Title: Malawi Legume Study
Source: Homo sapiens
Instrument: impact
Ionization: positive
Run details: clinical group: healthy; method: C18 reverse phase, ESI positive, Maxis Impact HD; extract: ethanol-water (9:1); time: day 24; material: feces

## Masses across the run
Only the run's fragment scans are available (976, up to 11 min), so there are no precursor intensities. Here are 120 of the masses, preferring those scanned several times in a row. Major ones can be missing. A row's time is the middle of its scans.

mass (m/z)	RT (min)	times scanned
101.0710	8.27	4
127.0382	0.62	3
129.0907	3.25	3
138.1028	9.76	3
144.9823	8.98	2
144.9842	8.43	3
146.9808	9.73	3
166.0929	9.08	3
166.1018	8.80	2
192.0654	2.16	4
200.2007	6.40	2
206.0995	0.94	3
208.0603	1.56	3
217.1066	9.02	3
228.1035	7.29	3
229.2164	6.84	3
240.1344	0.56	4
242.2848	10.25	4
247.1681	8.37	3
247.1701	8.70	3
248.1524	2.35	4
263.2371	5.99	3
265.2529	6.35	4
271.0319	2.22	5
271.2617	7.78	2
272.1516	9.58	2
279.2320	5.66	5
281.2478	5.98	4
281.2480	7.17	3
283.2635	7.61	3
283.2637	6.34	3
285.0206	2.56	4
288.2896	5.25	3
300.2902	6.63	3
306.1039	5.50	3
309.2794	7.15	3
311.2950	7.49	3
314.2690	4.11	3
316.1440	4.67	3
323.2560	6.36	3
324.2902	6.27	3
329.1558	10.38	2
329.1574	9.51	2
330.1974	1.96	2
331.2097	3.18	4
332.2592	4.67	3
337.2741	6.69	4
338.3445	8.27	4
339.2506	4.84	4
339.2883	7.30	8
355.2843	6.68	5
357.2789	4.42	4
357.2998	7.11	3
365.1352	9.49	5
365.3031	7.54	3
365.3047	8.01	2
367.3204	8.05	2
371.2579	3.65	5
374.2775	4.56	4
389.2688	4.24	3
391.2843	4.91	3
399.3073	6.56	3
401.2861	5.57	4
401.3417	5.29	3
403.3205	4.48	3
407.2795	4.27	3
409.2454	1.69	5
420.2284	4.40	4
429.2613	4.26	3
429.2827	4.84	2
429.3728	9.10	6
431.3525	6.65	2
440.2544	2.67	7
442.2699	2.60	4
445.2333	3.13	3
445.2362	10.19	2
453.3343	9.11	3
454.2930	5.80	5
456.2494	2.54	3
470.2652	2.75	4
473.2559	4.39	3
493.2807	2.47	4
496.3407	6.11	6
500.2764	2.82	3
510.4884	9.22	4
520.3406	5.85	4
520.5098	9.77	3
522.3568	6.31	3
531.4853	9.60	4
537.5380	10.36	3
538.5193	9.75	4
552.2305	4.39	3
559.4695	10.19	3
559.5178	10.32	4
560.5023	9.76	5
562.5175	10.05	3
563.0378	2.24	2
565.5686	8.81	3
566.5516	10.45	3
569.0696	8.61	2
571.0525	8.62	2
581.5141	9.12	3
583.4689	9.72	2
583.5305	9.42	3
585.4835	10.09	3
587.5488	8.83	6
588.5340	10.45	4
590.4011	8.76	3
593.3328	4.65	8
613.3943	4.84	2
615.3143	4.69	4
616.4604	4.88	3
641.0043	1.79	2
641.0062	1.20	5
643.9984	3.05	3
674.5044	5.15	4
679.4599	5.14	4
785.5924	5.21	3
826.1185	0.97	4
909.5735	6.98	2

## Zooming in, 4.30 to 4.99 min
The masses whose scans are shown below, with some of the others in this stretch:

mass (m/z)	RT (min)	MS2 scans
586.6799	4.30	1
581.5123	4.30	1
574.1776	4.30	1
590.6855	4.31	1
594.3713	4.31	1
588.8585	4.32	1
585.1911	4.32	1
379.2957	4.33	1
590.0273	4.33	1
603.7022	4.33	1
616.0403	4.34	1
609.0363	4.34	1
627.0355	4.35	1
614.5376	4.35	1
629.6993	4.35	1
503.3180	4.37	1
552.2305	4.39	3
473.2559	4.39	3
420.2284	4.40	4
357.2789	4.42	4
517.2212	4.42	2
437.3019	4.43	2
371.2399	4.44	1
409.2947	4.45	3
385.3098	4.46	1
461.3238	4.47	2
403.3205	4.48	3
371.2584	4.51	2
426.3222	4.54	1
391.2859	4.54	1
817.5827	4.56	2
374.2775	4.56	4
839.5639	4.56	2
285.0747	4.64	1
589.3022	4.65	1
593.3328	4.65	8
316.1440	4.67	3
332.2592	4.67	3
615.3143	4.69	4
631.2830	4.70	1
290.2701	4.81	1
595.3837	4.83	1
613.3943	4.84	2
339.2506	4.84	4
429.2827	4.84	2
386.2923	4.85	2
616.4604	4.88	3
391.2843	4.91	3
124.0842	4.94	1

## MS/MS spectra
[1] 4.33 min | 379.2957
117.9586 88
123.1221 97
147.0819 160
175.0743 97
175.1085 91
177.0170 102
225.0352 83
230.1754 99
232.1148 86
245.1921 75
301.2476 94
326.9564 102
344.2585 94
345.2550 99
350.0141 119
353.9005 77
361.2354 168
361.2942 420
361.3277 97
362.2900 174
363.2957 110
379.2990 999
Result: Tentative composition C22H39N2O3+. This scan alone may not settle the call.

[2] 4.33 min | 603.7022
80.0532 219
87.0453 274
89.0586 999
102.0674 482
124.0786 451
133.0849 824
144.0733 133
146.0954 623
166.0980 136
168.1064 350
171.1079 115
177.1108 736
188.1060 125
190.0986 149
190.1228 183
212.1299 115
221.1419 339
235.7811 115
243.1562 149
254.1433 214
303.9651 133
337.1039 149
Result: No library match. No formula scored well. Fragments with one fitting formula: 89.0586 C4H9O2+, 87.0453 C4H7O2+.

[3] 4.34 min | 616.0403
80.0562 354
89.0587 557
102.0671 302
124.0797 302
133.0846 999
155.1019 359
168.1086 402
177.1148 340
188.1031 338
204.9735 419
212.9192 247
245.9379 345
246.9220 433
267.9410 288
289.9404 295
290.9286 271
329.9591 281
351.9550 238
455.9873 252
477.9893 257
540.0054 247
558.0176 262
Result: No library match. No formula scored well. Fragments with one fitting formula: 89.0587 C4H9O2+.

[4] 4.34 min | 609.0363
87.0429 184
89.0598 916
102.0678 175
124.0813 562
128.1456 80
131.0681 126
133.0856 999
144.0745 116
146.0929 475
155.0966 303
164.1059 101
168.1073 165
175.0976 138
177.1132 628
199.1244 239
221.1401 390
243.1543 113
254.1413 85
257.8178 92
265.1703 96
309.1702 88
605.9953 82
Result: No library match. No formula scored well. Fragments with one fitting formula: 89.0598 C4H9O2+, 87.0429 C4H7O2+.

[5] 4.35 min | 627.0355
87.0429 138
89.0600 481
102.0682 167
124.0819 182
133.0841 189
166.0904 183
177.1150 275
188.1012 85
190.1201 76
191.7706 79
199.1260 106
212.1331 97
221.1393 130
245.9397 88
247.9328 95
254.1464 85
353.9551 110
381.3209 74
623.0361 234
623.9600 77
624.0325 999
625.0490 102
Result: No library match. No formula scored well. Fragments with one fitting formula: 89.0600 C4H9O2+, 87.0429 C4H7O2+.

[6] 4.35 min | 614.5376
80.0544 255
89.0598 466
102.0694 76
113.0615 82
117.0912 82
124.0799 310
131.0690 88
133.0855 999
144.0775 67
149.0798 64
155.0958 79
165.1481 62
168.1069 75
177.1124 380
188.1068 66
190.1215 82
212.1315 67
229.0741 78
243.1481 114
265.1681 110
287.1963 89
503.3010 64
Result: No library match. No formula scored well. Fragments with one fitting formula: 89.0598 C4H9O2+.

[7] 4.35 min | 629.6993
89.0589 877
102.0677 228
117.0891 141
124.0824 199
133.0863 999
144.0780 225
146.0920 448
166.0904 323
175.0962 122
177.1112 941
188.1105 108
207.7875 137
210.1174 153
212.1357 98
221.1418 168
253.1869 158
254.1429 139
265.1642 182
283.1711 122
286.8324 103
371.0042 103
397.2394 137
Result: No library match. No formula scored well. Fragments with one fitting formula: 89.0589 C4H9O2+.

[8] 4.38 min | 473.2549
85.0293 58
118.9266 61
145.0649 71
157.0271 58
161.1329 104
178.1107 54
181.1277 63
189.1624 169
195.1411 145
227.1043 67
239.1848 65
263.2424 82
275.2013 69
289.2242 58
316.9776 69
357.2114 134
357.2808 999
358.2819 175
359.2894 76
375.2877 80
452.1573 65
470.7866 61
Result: C24H41O7S+; most likely C24H40O7S as [M+H]+. No structure assigned.
Possible structures for C24H40O7S [M+H]+ (probability): Ursodeoxycholic acid 3-sulfate, CC(CCC(=O)O)C1CCC2C3C(O)CC4CC(OS(=O)(=O)O)CCC4(C)C3CCC12C: 0.14 | Chenodeoxycholic acid sulfate, CC(CCC(=O)O)C1CCC2C3C(OS(=O)(=O)O)CC4CC(O)CCC4(C)C3CCC12C: 0.03 | not listed: 0.83
Fragment ions: 375.2877: C24H39O3+ loss of H2O4S | 357.2808: C21H41O2S+ | 357.2114: C19H33O4S+ | 275.2013: C18H27O2+ | 239.1848: C15H27S+ | 189.1624: C14H21+ | 161.1329: C12H17+ | 145.0649: C10H9O+ | 85.0293: C4H5O2+

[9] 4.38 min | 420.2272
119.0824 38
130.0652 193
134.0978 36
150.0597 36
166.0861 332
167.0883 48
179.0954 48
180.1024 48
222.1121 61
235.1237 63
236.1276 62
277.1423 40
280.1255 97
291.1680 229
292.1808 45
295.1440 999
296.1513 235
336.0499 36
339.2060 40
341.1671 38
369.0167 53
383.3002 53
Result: Tentative composition C25H30N3O3+.
Fragment ions: 295.1440: C18H19N2O2+ | 292.1808: C19H22N3+ | 236.1276: C13H18NO3+ | 235.1237: C16H15N2+ | 222.1121: C12H16NO3+ | 180.1024: C10H14NO2+ | 166.0861: C9H12NO2+ | 130.0652: C9H8N+

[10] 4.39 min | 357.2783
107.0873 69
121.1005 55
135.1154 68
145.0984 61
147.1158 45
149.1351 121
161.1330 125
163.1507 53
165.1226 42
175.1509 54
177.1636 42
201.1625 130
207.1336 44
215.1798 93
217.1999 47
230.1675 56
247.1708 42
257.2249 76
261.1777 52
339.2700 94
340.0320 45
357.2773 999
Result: The ion is C24H37O2+. Possibly formed in the source.

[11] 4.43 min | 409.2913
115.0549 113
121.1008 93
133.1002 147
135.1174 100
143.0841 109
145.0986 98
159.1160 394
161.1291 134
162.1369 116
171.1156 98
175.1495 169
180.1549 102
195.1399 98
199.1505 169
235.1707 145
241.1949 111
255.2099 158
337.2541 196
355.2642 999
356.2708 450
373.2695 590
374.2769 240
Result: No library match. No formula scored well. Losses from the precursor: 2 H2O to 373.2695. Fragments with one fitting formula: 135.1174 C10H15+, 115.0549 C9H7+.

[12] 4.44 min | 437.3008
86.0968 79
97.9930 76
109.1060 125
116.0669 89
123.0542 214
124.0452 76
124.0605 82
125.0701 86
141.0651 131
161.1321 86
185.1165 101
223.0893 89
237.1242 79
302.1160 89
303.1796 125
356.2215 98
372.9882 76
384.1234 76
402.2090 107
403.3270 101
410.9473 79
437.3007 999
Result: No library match. No formula scored well. Fragments with one fitting formula: 161.1321 C12H17+, 86.0968 C5H12N+.

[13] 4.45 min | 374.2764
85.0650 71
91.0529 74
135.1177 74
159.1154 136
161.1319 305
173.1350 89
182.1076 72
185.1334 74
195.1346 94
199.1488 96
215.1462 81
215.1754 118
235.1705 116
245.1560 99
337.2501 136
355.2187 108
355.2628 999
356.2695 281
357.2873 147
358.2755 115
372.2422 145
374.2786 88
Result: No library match. No formula scored well. Fragments with one fitting formula: 135.1177 C10H15+.

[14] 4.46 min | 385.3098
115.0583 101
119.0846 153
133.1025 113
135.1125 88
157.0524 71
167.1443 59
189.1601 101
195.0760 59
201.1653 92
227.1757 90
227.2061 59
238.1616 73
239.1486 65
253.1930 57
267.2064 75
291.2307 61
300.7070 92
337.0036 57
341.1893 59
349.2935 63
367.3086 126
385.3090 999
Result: Tentative composition C26H41O2+. This scan alone may not settle the call.

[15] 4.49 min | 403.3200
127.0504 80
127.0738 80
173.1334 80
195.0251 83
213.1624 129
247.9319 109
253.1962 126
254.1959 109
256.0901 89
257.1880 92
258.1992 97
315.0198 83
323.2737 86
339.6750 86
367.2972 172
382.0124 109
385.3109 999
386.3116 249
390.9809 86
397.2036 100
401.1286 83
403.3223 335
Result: C26H43O3+; most likely C26H42O3 as [M+H]+. No structure assigned.
Fragment ions: 403.3223: precursor | 385.3109: C26H41O2+ loss of H2O | 367.2972: C26H39O+ loss of 2 H2O | 323.2737: C24H35+ | 213.1624: C16H21+ | 173.1334: C13H17+

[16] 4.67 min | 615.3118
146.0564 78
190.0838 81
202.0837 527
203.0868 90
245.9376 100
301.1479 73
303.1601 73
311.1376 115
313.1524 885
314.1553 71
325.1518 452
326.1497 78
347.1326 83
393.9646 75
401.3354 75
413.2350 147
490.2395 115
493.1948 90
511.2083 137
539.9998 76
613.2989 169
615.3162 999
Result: Tentative composition C33H44N4NaO6+. This scan alone may not settle the call.
Possible structures for C33H44N4O6 [M+Na]+ (probability): Urobilinogen, CCC1=C(C)C(Cc2[nH]c(Cc3[nH]c(CC4NC(=O)C(C)=C4CC)c(C)c3CCC(=O)O)c(CCC(=O)O)c2C)NC1=O: 0.29 | not listed: 0.71
Fragment ions: 615.3162: precursor | 511.2083: C30H32NaO6+ | 301.1479: C10H22N4NaO5+ | 146.0564: C4H8N3O3+

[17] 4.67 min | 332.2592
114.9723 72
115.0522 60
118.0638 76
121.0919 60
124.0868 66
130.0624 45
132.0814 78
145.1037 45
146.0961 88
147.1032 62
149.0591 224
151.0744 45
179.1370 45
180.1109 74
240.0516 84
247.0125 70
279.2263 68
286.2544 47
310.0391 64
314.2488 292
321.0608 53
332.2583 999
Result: The ion is C21H34NO2+.

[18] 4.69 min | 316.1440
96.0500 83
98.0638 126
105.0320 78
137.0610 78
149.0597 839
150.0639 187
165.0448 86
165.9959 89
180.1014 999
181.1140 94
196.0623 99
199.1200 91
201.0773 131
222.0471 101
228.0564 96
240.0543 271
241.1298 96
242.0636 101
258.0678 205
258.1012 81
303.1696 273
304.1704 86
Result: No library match. No formula scored well. Fragments with one fitting formula: 137.0610 C8H9O2+.

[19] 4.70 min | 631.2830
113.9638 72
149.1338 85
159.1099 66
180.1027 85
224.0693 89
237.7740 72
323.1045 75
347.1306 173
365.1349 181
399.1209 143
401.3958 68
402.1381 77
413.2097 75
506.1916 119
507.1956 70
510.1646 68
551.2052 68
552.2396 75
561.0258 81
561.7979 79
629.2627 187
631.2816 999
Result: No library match. No formula scored well. Fragments with one fitting formula: 149.1338 C11H17+.

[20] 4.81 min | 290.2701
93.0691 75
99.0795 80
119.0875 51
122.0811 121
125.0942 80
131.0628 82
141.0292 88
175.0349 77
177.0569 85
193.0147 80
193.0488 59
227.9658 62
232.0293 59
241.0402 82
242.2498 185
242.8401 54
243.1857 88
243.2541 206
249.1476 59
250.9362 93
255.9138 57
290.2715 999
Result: Tentative composition C16H36NO3+.

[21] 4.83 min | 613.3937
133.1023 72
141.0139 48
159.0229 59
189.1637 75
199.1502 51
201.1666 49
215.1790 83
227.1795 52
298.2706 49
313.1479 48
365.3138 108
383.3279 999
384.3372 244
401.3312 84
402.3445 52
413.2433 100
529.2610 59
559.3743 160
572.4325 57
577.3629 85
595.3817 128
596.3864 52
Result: C33H57O10+; most likely C33H56O10 as [M+H]+. No structure assigned.

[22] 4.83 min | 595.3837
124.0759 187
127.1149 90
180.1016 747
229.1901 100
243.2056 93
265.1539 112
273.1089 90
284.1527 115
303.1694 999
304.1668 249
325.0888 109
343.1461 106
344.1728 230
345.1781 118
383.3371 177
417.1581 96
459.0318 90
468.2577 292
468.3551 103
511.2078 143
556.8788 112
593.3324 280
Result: The ion is C33H55O9+. This scan alone may not settle the call. Some main peaks are unassigned, so the spectrum may be mixed.

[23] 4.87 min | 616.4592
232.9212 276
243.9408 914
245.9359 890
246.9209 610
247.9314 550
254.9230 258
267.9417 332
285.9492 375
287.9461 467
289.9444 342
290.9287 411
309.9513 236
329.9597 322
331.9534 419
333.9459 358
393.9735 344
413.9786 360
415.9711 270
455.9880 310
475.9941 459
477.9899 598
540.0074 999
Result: Tentative composition C30H66NO11+. This scan alone may not settle the call. Some main peaks are unassigned, so the spectrum may be mixed.

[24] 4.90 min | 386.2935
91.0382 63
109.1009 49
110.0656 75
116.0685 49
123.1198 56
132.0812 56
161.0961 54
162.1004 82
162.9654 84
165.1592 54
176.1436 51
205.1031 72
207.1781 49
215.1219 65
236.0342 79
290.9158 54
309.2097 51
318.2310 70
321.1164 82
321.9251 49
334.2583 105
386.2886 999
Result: Tentative composition C21H40NO5+. This scan alone may not settle the call.

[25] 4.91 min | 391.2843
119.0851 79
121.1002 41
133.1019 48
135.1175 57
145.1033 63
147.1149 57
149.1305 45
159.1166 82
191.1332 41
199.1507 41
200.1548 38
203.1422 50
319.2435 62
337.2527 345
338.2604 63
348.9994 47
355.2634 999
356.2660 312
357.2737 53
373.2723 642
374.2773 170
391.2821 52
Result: Tentatively 12-Ketolithocholic acid, CC(CCC(=O)O)C1CCC2C3CCC4CC(O)CCC4(C)C3CC(=O)C12C (C24H38O4, [M+H]+). Class: Steroids and steroid derivatives.
Possible structures for C24H38O4 [M+H]+ (probability): 12-Ketolithocholic acid, CC(CCC(=O)O)C1CCC2C3CCC4CC(O)CCC4(C)C3CC(=O)C12C: 0.57 | CC(CCC(=O)O)C1CCC2C3CCC4CCCCC4(C)C3C(=O)C(O)C12C: 0.07 | 3beta-Hydroxy-11-oxo-5beta-cholan-24-oic Acid, CC(CCC(=O)O)C1CCC2C3CCC4CC(O)CCC4(C)C3C(=O)CC12C: 0.04 | 3a,7k-chenodeoxy-cholic-acid, CC(CCC(=O)O)C1CCC2C3C(=O)CC4CC(O)CCC4(C)C3CCC12C: 0.04 | 7beta-Hydroxy-12-oxo-5beta-cholan-24-oic Acid, CC(CCC(=O)O)C1CCC2C3C(O)CC4CCCCC4(C)C3CC(=O)C12C: 0.04 | not listed: 0.24
Fragment ions: 391.2821: precursor | 373.2723: C24H37O3+ loss of H2O | 355.2634: C24H35O2+ loss of 2 H2O | 337.2527: C24H33O+ loss of 3 H2O | 319.2435: C24H31+ | 203.1422: C14H19O+ | 159.1166: C12H15+ | 135.1175: C10H15+ | 133.1019: C10H13+ | 121.1002: C9H13+ | 119.0851: C9H11+

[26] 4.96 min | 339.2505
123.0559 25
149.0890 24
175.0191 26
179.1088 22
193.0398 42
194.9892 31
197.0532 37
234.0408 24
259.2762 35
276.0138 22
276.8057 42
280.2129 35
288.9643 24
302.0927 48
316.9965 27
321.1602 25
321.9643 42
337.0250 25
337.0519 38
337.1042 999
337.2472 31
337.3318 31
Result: Tentative composition C18H36NaO4+. This scan alone may not settle the call. Some main peaks are unassigned, so the spectrum may be mixed.

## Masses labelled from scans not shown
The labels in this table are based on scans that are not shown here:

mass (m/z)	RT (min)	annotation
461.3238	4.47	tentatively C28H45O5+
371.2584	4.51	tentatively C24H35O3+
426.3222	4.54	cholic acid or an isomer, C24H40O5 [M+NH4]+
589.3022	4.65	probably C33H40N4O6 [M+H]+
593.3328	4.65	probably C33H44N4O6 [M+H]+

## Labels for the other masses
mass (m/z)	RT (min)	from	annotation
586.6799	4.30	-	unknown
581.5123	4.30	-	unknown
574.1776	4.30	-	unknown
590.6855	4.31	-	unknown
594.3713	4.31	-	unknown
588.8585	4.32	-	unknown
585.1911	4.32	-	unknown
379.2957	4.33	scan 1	tentatively C22H39N2O3+
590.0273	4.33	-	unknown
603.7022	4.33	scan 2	unknown
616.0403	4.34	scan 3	unknown
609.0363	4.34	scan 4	unknown
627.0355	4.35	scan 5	unknown
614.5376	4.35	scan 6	unknown
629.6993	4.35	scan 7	unknown
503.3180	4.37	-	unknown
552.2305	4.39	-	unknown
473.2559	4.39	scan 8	probably C24H40O7S [M+H]+
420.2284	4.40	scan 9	tentatively C25H30N3O3+
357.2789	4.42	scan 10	probably C24H37O2+
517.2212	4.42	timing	probably [M+2Na-H]+ of the molecule that gives 473.2559 (C24H40O7S)
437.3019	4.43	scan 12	unknown
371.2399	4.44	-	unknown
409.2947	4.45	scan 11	unknown
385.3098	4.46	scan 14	tentatively C26H41O2+
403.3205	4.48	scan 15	probably C26H42O3 [M+H]+
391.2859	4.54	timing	probably [M+H-H2O]+ of the molecule that gives 426.3222 (cholic acid or an isomer)
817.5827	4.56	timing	probably [2M+H]+ of the molecule that gives 426.3222 (cholic acid or an isomer)
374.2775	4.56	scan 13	unknown
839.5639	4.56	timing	probably [2M+Na]+ of the molecule that gives 426.3222 (cholic acid or an isomer)
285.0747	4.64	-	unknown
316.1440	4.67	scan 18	unknown
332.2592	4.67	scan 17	probably C21H34NO2+
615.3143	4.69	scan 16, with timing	probably [M+Na]+ of the molecule that gives 593.3328 (C33H44N4O6)
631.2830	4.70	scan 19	unknown
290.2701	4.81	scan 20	tentatively C16H36NO3+
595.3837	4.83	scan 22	probably C33H55O9+ (the spectrum may be mixed)
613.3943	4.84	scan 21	probably C33H56O10 [M+H]+
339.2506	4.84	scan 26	tentatively C18H36NaO4+ (the spectrum may be mixed)
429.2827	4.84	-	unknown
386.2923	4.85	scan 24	tentatively C21H40NO5+
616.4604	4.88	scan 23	tentatively C30H66NO11+ (the spectrum may be mixed)
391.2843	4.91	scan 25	tentatively 12-Ketolithocholic acid, C24H38O4 [M+H]+
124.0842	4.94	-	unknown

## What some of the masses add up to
- At 4.39 min, 2 masses probably come from one molecule, C24H40O7S: 473.2559 [M+H]+ and 517.2212 [M+2Na-H]+.
- At 4.54 min, 4 masses probably come from one molecule, cholic acid or an isomer (C24H40O5): 426.3222 [M+NH4]+, 391.2859 [M+H-H2O]+, 817.5827 [2M+H]+ and 839.5639 [2M+Na]+.
- At 4.65 min, 2 masses probably come from one molecule, C33H44N4O6: 593.3328 [M+H]+ and 615.3143 [M+Na]+.